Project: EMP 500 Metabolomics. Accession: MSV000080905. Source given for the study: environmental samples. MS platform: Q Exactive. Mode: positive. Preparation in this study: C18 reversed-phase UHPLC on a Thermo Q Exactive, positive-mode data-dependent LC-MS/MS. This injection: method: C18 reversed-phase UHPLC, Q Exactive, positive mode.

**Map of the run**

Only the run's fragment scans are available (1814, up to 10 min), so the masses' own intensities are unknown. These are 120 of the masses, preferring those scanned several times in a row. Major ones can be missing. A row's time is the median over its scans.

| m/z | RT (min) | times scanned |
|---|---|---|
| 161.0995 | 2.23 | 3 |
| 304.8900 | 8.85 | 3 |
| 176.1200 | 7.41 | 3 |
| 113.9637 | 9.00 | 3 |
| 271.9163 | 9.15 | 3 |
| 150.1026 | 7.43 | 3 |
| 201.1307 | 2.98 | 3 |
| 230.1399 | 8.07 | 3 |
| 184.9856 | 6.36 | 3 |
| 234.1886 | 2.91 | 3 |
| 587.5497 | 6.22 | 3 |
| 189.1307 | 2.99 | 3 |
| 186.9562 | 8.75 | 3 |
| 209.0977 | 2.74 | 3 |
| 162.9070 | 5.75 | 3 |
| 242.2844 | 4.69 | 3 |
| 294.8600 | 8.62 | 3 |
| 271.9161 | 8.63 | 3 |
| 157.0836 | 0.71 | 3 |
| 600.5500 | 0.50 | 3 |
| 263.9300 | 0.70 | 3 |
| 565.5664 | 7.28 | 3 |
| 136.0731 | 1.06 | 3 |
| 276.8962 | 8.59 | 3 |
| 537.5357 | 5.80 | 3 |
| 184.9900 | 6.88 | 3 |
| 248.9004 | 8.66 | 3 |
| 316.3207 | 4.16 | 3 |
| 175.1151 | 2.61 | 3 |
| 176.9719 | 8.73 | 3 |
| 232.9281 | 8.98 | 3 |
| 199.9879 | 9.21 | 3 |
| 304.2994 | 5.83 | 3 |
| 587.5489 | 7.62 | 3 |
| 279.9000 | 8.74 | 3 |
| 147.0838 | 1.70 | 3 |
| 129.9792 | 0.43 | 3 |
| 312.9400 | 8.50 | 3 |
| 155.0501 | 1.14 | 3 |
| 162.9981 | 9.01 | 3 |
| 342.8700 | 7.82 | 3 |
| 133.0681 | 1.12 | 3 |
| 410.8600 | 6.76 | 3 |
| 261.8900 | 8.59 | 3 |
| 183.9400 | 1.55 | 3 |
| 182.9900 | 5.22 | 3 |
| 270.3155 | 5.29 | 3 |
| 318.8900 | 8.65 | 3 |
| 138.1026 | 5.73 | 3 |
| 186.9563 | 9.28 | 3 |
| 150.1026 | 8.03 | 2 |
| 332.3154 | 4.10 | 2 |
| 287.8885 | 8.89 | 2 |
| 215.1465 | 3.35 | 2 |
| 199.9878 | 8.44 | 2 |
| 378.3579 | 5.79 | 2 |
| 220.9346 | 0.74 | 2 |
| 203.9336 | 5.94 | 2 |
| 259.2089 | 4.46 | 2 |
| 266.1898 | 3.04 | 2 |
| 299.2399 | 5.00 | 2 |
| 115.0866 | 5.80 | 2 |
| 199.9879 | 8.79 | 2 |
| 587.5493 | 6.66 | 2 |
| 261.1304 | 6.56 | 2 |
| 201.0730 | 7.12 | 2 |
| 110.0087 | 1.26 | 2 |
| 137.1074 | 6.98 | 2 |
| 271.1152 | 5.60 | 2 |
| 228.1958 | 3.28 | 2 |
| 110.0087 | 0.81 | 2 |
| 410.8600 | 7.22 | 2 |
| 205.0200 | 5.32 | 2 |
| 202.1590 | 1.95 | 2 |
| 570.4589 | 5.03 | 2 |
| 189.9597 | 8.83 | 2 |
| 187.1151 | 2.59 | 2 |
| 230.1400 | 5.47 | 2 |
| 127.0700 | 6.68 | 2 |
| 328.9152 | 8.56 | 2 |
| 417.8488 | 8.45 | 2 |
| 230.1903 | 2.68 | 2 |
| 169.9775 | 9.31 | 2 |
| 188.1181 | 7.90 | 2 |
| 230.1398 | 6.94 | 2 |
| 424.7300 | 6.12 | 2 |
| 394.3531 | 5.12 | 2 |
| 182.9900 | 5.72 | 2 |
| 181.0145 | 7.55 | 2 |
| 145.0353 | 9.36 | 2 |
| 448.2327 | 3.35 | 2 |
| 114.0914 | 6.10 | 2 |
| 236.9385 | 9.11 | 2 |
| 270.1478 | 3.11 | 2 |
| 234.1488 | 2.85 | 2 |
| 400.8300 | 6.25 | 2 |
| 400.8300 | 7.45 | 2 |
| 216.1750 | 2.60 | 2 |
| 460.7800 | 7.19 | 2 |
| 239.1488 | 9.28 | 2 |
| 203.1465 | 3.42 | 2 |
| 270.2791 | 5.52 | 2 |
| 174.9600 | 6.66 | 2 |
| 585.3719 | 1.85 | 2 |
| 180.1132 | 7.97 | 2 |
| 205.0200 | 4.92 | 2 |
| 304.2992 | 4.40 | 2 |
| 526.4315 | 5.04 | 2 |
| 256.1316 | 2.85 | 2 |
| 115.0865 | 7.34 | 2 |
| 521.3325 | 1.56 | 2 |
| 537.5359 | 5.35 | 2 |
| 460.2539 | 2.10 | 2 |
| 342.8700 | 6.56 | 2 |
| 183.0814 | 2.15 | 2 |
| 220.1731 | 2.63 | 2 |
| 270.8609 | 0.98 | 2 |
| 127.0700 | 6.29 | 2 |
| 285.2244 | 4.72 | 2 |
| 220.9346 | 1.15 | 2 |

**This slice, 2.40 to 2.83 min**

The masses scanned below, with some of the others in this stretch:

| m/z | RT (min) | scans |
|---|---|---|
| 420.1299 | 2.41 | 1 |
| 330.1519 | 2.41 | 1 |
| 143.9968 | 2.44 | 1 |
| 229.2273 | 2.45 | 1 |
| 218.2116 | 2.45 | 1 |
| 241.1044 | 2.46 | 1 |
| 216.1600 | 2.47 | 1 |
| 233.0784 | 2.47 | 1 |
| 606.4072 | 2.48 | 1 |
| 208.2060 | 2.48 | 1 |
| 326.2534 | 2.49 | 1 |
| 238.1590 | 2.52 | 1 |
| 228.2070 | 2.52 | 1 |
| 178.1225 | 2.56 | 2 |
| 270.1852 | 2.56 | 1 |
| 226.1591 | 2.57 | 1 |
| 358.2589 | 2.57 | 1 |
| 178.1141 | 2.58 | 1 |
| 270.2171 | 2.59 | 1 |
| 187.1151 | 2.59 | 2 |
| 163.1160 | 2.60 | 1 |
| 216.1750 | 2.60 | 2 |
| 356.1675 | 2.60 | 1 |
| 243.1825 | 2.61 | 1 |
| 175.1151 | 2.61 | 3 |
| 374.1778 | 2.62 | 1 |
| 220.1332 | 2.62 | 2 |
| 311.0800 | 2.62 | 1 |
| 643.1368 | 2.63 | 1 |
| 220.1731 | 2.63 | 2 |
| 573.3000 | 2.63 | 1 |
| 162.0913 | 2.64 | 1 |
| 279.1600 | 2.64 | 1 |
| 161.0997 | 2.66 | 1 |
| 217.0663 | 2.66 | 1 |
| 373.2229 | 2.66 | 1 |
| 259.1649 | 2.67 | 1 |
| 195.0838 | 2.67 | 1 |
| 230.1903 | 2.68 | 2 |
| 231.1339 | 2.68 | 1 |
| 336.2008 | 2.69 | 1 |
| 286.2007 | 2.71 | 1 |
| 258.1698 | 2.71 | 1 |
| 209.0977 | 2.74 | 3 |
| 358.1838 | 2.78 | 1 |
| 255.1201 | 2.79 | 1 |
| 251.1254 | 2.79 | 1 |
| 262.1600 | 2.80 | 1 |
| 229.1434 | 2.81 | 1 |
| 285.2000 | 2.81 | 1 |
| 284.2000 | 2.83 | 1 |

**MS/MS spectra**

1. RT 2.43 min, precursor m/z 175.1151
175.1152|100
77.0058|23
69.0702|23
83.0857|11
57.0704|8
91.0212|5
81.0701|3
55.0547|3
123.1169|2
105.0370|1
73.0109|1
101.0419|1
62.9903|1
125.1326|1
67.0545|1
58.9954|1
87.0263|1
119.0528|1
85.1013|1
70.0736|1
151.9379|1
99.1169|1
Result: Likely formula C9H18OS ([M+H]+, ion C9H19OS+).
Fragment ions:
- m/z 55.0547 C4H7+
- m/z 57.0704 C4H9+
- m/z 58.9954 C2H3S+
- m/z 62.9903 CH3OS+
- m/z 67.0545 C5H7+
- m/z 69.0702 C5H9+
- m/z 73.0109 C3H5S+
- m/z 77.0058 C2H5OS+
- m/z 81.0701 C6H9+
- m/z 83.0857 C6H11+
- m/z 87.0263 C4H7S+
- m/z 91.0212 C3H7OS+
- m/z 101.0419 C5H9S+
- m/z 105.0370 C4H9OS+
- m/z 123.1169 C9H15+
- m/z 125.1326 C9H17+
- m/z 175.1152 C9H19OS+ (precursor)

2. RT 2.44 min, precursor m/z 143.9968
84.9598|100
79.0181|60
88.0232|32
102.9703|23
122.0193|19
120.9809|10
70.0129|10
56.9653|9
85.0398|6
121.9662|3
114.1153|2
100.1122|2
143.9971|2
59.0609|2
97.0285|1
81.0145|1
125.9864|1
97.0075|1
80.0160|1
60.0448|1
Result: By mass alone: 79.0181 C5H3O+.

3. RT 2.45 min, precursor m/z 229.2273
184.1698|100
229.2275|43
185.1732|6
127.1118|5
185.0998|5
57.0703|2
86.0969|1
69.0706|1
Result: Likely N-[3-(dimethylamino)propyl]octanamide, CCCCCCCC(=O)NCCCN(C)C (C13H28N2O, [M+H]+). Likely class: Fatty Acyls.
Fragment ions:
- m/z 127.1118 C8H15O+
- m/z 184.1698 C11H22NO+
- m/z 229.2275 C13H29N2O+ (precursor)
Chance of each structure for C13H28N2O [M+H]+:
- N-[3-(dimethylamino)propyl]octanamide, CCCCCCCC(=O)NCCCN(C)C 0.78
- something else 0.22

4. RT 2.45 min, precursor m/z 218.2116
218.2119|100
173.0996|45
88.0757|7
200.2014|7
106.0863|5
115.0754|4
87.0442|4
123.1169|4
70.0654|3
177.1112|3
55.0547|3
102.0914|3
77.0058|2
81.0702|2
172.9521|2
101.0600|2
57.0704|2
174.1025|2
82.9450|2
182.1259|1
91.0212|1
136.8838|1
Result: Ion formula probably C12H28NO2+.

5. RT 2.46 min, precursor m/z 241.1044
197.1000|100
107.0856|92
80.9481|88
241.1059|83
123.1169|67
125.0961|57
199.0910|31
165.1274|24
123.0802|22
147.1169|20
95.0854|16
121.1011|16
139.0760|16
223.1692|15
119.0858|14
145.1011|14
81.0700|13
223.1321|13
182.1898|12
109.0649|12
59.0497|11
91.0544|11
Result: Ion formula probably C10H18NaO5+. Another ion of the same compound would help confirm this.
Fragment ions:
- m/z 59.0497 C3H7O+
- m/z 81.0700 C6H9+
- m/z 91.0544 C7H7+
- m/z 95.0854 C7H11+
- m/z 107.0856 C8H11+
- m/z 109.0649 C7H9O+
- m/z 119.0858 C9H11+
- m/z 121.1011 C9H13+
- m/z 123.0802 C8H11O+
- m/z 123.1169 C9H15+
- m/z 125.0961 C8H13O+
- m/z 139.0760 C8H11O2+
- m/z 241.1059 C10H18NaO5+ (precursor)

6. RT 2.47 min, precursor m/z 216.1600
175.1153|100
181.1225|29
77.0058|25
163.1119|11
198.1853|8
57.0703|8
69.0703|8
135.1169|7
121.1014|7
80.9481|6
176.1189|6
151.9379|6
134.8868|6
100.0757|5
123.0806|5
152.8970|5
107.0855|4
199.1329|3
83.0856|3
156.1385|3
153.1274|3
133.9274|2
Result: Ion formula probably C11H22NO3+.

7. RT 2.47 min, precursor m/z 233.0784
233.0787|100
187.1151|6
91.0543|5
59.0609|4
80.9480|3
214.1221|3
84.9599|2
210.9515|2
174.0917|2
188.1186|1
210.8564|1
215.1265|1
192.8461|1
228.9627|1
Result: Ion formula probably C11H14NaO4+. This scan alone may not settle the call.

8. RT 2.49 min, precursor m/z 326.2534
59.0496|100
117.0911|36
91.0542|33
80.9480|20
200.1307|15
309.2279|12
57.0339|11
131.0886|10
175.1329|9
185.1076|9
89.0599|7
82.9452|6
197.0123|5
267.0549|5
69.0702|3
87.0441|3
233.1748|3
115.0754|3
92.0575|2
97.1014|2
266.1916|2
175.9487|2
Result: Tentatively PPG (5), CC(O)COC(C)COC(C)COC(C)COC(C)CO (C15H32O6, [M+NH4]+). Likely class: Organooxygen compounds.
Fragment ions:
- m/z 57.0339 C3H5O+
- m/z 59.0496 C3H7O+
- m/z 89.0599 C4H9O2+
- m/z 91.0542 C7H7+
- m/z 117.0911 C6H13O2+
- m/z 175.1329 C9H19O3+
- m/z 309.2279 C15H33O6+
Chance of each structure for C15H32O6 [M+NH4]+:
- PPG (5), CC(O)COC(C)COC(C)COC(C)COC(C)CO 0.66
- OCCCOCCCOCCCOCCCOCCCO 0.09
- CC(O)COCC(C)OC(C)COCC(C)OC(C)CO 0.03
- something else 0.22

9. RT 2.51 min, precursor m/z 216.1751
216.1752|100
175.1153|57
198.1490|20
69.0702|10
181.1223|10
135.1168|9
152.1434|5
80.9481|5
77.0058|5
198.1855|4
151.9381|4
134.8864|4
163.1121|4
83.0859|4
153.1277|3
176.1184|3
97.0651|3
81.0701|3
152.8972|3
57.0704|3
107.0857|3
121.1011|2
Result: Ion formula probably C15H22N+.

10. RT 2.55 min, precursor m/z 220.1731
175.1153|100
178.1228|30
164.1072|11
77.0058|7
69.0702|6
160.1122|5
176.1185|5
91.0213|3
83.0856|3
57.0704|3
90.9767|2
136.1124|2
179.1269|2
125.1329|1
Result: Ion formula probably C11H26NOS+. Another ion of the same compound would help confirm this.
Fragment ions:
- m/z 69.0702 C5H9+
- m/z 77.0058 C2H5OS+
- m/z 175.1153 C9H19OS+

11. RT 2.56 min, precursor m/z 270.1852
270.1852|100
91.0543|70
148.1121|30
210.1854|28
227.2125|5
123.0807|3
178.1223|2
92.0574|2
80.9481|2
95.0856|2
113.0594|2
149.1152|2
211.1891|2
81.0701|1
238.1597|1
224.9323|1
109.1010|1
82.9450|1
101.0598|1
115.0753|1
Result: Likely formula C18H23NO ([M+H]+, ion C18H24NO+).
Fragment ions:
- m/z 91.0543 C7H7+
- m/z 148.1121 C10H14N+
- m/z 270.1852 C18H24NO+ (precursor)

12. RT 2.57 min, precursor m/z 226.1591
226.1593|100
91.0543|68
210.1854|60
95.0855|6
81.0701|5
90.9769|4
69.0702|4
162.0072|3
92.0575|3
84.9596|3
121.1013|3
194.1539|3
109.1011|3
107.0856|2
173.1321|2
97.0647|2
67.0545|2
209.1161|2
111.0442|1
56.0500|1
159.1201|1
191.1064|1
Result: Ion formula probably C16H20N+.
Fragment ions:
- m/z 69.0702 C5H9+
- m/z 81.0701 C6H9+
- m/z 91.0543 C7H7+
- m/z 95.0855 C7H11+
- m/z 121.1013 C9H13+
- m/z 226.1593 C16H20N+ (precursor)

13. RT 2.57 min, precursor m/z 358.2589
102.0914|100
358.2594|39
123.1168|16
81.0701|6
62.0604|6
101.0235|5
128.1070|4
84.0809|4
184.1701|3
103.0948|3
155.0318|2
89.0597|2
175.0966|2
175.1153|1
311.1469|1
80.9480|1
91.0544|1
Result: Ion formula probably C19H36NO5+.
Fragment ions:
- m/z 62.0604 C2H8NO+
- m/z 81.0701 C6H9+
- m/z 101.0235 C4H5O3+
- m/z 102.0914 C5H12NO+
- m/z 123.1168 C9H15+
- m/z 358.2594 C19H36NO5+ (precursor)
Chance of each structure for C19H35NO5 [M+H]+:
- CCCCOC(=O)CCC(=O)OC1CC(C)(C)N(CCO)C(C)(C)C1 (in silico) 0.12
- something else 0.88

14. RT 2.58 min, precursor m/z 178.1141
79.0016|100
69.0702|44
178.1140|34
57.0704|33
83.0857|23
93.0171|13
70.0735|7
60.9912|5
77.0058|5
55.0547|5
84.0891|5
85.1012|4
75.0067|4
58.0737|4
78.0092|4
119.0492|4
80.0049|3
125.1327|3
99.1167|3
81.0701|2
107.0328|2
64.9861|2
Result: No annotation.

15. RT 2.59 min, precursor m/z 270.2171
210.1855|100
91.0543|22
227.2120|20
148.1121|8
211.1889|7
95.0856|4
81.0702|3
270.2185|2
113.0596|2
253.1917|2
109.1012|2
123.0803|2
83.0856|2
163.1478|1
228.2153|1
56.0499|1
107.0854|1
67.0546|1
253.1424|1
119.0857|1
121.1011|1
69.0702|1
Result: Likely formula C14H27N3O2 ([M+H]+, ion C14H28N3O2+).
Fragment ions:
- m/z 91.0543 C7H7+
- m/z 148.1121 C10H14N+
- m/z 210.1855 C13H24NO+
- m/z 227.2120 C13H27N2O+
- m/z 270.2185 C14H28N3O2+ (precursor)

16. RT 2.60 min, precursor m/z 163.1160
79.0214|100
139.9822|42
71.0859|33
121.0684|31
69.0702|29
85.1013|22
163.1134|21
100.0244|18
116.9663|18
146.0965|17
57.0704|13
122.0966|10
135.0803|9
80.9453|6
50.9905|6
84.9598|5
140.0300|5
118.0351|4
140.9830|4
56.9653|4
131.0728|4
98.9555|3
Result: Likely formula C8H18OS ([M+H]+, ion C8H19OS+).
Fragment ions:
- m/z 50.9905 H3OS+
- m/z 57.0704 C4H9+
- m/z 69.0702 C5H9+
- m/z 71.0859 C5H11+
- m/z 79.0214 C2H7OS+
- m/z 85.1013 C6H13+
- m/z 121.0684 C5H13OS+
- m/z 163.1134 C8H19OS+ (precursor)

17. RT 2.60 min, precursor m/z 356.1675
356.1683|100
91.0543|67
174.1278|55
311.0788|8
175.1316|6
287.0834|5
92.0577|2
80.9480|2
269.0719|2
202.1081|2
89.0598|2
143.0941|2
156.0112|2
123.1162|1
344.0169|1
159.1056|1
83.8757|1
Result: By mass alone: 174.1278 C12H16N+, 91.0543 C7H7+. Possible markers: 91.0543 (benzyl or tropylium).

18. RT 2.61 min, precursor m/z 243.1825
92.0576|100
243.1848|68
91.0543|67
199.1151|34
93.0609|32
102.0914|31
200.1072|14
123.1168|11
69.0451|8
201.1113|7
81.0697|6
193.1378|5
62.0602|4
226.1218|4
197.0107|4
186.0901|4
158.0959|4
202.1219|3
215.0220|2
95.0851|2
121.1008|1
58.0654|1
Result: By mass alone: 123.1168 C9H15+, 91.0543 C7H7+, 81.0697 C6H9+, 69.0451 C3H5N2+. Possible markers: 91.0543 (benzyl or tropylium).

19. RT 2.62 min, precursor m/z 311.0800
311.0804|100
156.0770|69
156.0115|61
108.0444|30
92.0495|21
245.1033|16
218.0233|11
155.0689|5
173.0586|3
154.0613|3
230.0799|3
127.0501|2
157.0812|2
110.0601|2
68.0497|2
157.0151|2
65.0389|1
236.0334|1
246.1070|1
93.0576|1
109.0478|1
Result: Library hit: Sulfadimethoxine; C12H14N4O4S; [M+H]+; COc1cc(NS(=O)(=O)c2ccc(N)cc2)nc(OC)n1. The spectrum does not separate it from Sulfadoxine (COc1ncnc(NS(=O)(=O)c2ccc(N)cc2)c1OC). Compound class: Benzene and substituted derivatives.
Fragment ions:
- m/z 65.0389 C5H5+
- m/z 92.0495 C6H6N+
- m/z 108.0444 C6H6NO+
- m/z 110.0601 C6H8NO+
- m/z 127.0501 C5H7N2O2+
- m/z 154.0613 C6H8N3O2+
- m/z 156.0115 C6H6NO2S+
- m/z 156.0770 C6H10N3O2+
- m/z 218.0233 C6H8N3O4S+
- m/z 245.1033 C12H13N4O2+
- m/z 311.0804 C12H15N4O4S+ (precursor)

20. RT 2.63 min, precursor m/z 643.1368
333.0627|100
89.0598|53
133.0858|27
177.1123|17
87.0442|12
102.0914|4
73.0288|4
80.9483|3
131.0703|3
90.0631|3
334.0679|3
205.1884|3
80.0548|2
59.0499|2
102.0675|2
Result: Appears at about the same time as scan 19, and the two masses fit one molecule, C12H14N4O4S, as [M+H]+ there and [2M+Na]+ here. From this scan alone: By mass alone: 89.0598 C4H9O2+, 87.0442 C4H7O2+. Possible markers: 89.0598 (polyethylene glycol unit).

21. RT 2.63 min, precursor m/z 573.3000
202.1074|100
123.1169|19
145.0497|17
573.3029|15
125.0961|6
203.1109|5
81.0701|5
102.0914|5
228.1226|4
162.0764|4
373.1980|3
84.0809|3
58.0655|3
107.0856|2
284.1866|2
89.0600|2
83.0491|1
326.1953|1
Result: By mass alone: 123.1169 C9H15+, 81.0701 C6H9+.

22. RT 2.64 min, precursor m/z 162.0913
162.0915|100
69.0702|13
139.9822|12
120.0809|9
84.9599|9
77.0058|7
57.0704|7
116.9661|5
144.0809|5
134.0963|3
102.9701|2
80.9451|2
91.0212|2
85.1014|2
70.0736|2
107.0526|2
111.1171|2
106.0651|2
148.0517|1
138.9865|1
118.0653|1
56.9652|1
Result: Likely formula C10H11NO ([M+H]+, ion C10H12NO+).

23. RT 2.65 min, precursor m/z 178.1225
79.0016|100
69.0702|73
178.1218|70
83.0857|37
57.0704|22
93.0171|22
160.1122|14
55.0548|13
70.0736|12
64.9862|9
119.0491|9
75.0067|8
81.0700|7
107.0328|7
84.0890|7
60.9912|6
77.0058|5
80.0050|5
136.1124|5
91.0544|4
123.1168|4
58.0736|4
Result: Likely formula C11H15NO ([M+H]+, ion C11H16NO+).
Fragment ions:
- m/z 55.0548 C4H7+
- m/z 57.0704 C4H9+
- m/z 69.0702 C5H9+
- m/z 81.0700 C6H9+
- m/z 83.0857 C6H11+
- m/z 119.0491 C8H7O+
- m/z 136.1124 C9H14N+
- m/z 160.1122 C11H14N+
- m/z 178.1218 C11H16NO+ (precursor)

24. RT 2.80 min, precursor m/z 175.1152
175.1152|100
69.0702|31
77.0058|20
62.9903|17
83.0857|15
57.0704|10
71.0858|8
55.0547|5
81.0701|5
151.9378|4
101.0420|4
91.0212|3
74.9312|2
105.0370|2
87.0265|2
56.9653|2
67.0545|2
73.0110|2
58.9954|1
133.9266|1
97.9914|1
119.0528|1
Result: Likely formula C9H18OS ([M+H]+, ion C9H19OS+).
Fragment ions:
- m/z 55.0547 C4H7+
- m/z 57.0704 C4H9+
- m/z 58.9954 C2H3S+
- m/z 62.9903 CH3OS+
- m/z 67.0545 C5H7+
- m/z 69.0702 C5H9+
- m/z 71.0858 C5H11+
- m/z 73.0110 C3H5S+
- m/z 77.0058 C2H5OS+
- m/z 81.0701 C6H9+
- m/z 83.0857 C6H11+
- m/z 87.0265 C4H7S+
- m/z 91.0212 C3H7OS+
- m/z 101.0420 C5H9S+
- m/z 105.0370 C4H9OS+
- m/z 175.1152 C9H19OS+ (precursor)

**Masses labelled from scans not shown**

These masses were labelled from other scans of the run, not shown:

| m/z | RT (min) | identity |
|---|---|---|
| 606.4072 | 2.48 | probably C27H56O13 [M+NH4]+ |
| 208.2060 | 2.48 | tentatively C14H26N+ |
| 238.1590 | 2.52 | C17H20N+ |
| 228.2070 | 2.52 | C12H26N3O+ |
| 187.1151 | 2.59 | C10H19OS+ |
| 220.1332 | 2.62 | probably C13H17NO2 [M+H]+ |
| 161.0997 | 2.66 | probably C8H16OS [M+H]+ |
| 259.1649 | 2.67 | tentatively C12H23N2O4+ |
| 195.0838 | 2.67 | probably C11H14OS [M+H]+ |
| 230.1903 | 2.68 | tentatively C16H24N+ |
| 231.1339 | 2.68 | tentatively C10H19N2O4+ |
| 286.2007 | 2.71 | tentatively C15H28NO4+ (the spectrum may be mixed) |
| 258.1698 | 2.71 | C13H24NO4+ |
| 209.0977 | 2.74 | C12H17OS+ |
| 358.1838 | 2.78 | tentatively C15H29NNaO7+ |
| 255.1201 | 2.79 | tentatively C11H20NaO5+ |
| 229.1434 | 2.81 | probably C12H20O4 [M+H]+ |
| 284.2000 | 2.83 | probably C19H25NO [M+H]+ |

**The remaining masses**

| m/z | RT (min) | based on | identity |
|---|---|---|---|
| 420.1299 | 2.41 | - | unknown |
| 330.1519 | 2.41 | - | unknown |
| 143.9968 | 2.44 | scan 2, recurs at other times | unknown (perhaps background, or a peak's tail) |
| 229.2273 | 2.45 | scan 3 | likely N-[3-(dimethylamino)propyl]octanamide, C13H28N2O [M+H]+, usually a lab contaminant |
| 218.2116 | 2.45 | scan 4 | tentatively C12H28NO2+ |
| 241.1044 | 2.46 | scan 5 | tentatively C10H18NaO5+ |
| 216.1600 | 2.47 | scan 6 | tentatively C11H22NO3+ |
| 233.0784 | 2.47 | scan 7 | tentatively C11H14NaO4+ |
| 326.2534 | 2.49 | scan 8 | tentatively PPG (5), C15H32O6 [M+NH4]+, usually a lab contaminant |
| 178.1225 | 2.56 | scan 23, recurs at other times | probably C11H15NO [M+H]+ (perhaps background, or a peak's tail) |
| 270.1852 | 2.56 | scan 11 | probably C18H23NO [M+H]+ |
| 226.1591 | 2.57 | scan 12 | tentatively C16H20N+ |
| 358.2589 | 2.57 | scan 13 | tentatively C19H36NO5+ |
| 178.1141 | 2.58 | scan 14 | unknown |
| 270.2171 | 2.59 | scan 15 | probably C14H27N3O2 [M+H]+ |
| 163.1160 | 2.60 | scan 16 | probably C8H18OS [M+H]+ |
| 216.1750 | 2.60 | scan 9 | tentatively C15H22N+ |
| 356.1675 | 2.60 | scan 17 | unknown |
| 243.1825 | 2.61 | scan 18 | unknown |
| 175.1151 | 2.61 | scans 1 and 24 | probably C9H18OS [M+H]+ |
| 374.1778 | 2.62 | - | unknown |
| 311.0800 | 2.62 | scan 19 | putatively Sulfadimethoxine or an isomer, C12H14N4O4S [M+H]+, often an added standard |
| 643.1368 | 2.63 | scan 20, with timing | probably [2M+Na]+ of the molecule that gives 311.0800 (putatively Sulfadimethoxine or an isomer), often an added standard |
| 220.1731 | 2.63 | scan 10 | tentatively C11H26NOS+ |
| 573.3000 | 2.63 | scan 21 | unknown |
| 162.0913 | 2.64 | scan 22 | probably C10H11NO [M+H]+ |
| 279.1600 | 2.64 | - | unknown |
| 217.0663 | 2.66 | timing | probably [M+Na]+ of the molecule that gives 195.0838 (C11H14OS) |
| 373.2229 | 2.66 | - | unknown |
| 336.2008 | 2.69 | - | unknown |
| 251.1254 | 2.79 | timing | probably [M+Na]+ of the molecule that gives 229.1434 (C12H20O4) |
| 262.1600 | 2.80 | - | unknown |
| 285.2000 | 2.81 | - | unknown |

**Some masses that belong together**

- At 2.62 min, 2 masses probably come from one molecule, putatively Sulfadimethoxine or an isomer (C12H14N4O4S), often an added standard: 311.0800 [M+H]+ and 643.1368 [2M+Na]+.
- At 2.67 min, 2 masses probably come from one molecule, C11H14OS: 195.0838 [M+H]+ and 217.0663 [M+Na]+.
- At 2.81 min, 2 masses probably come from one molecule, C12H20O4: 229.1434 [M+H]+ and 251.1254 [M+Na]+.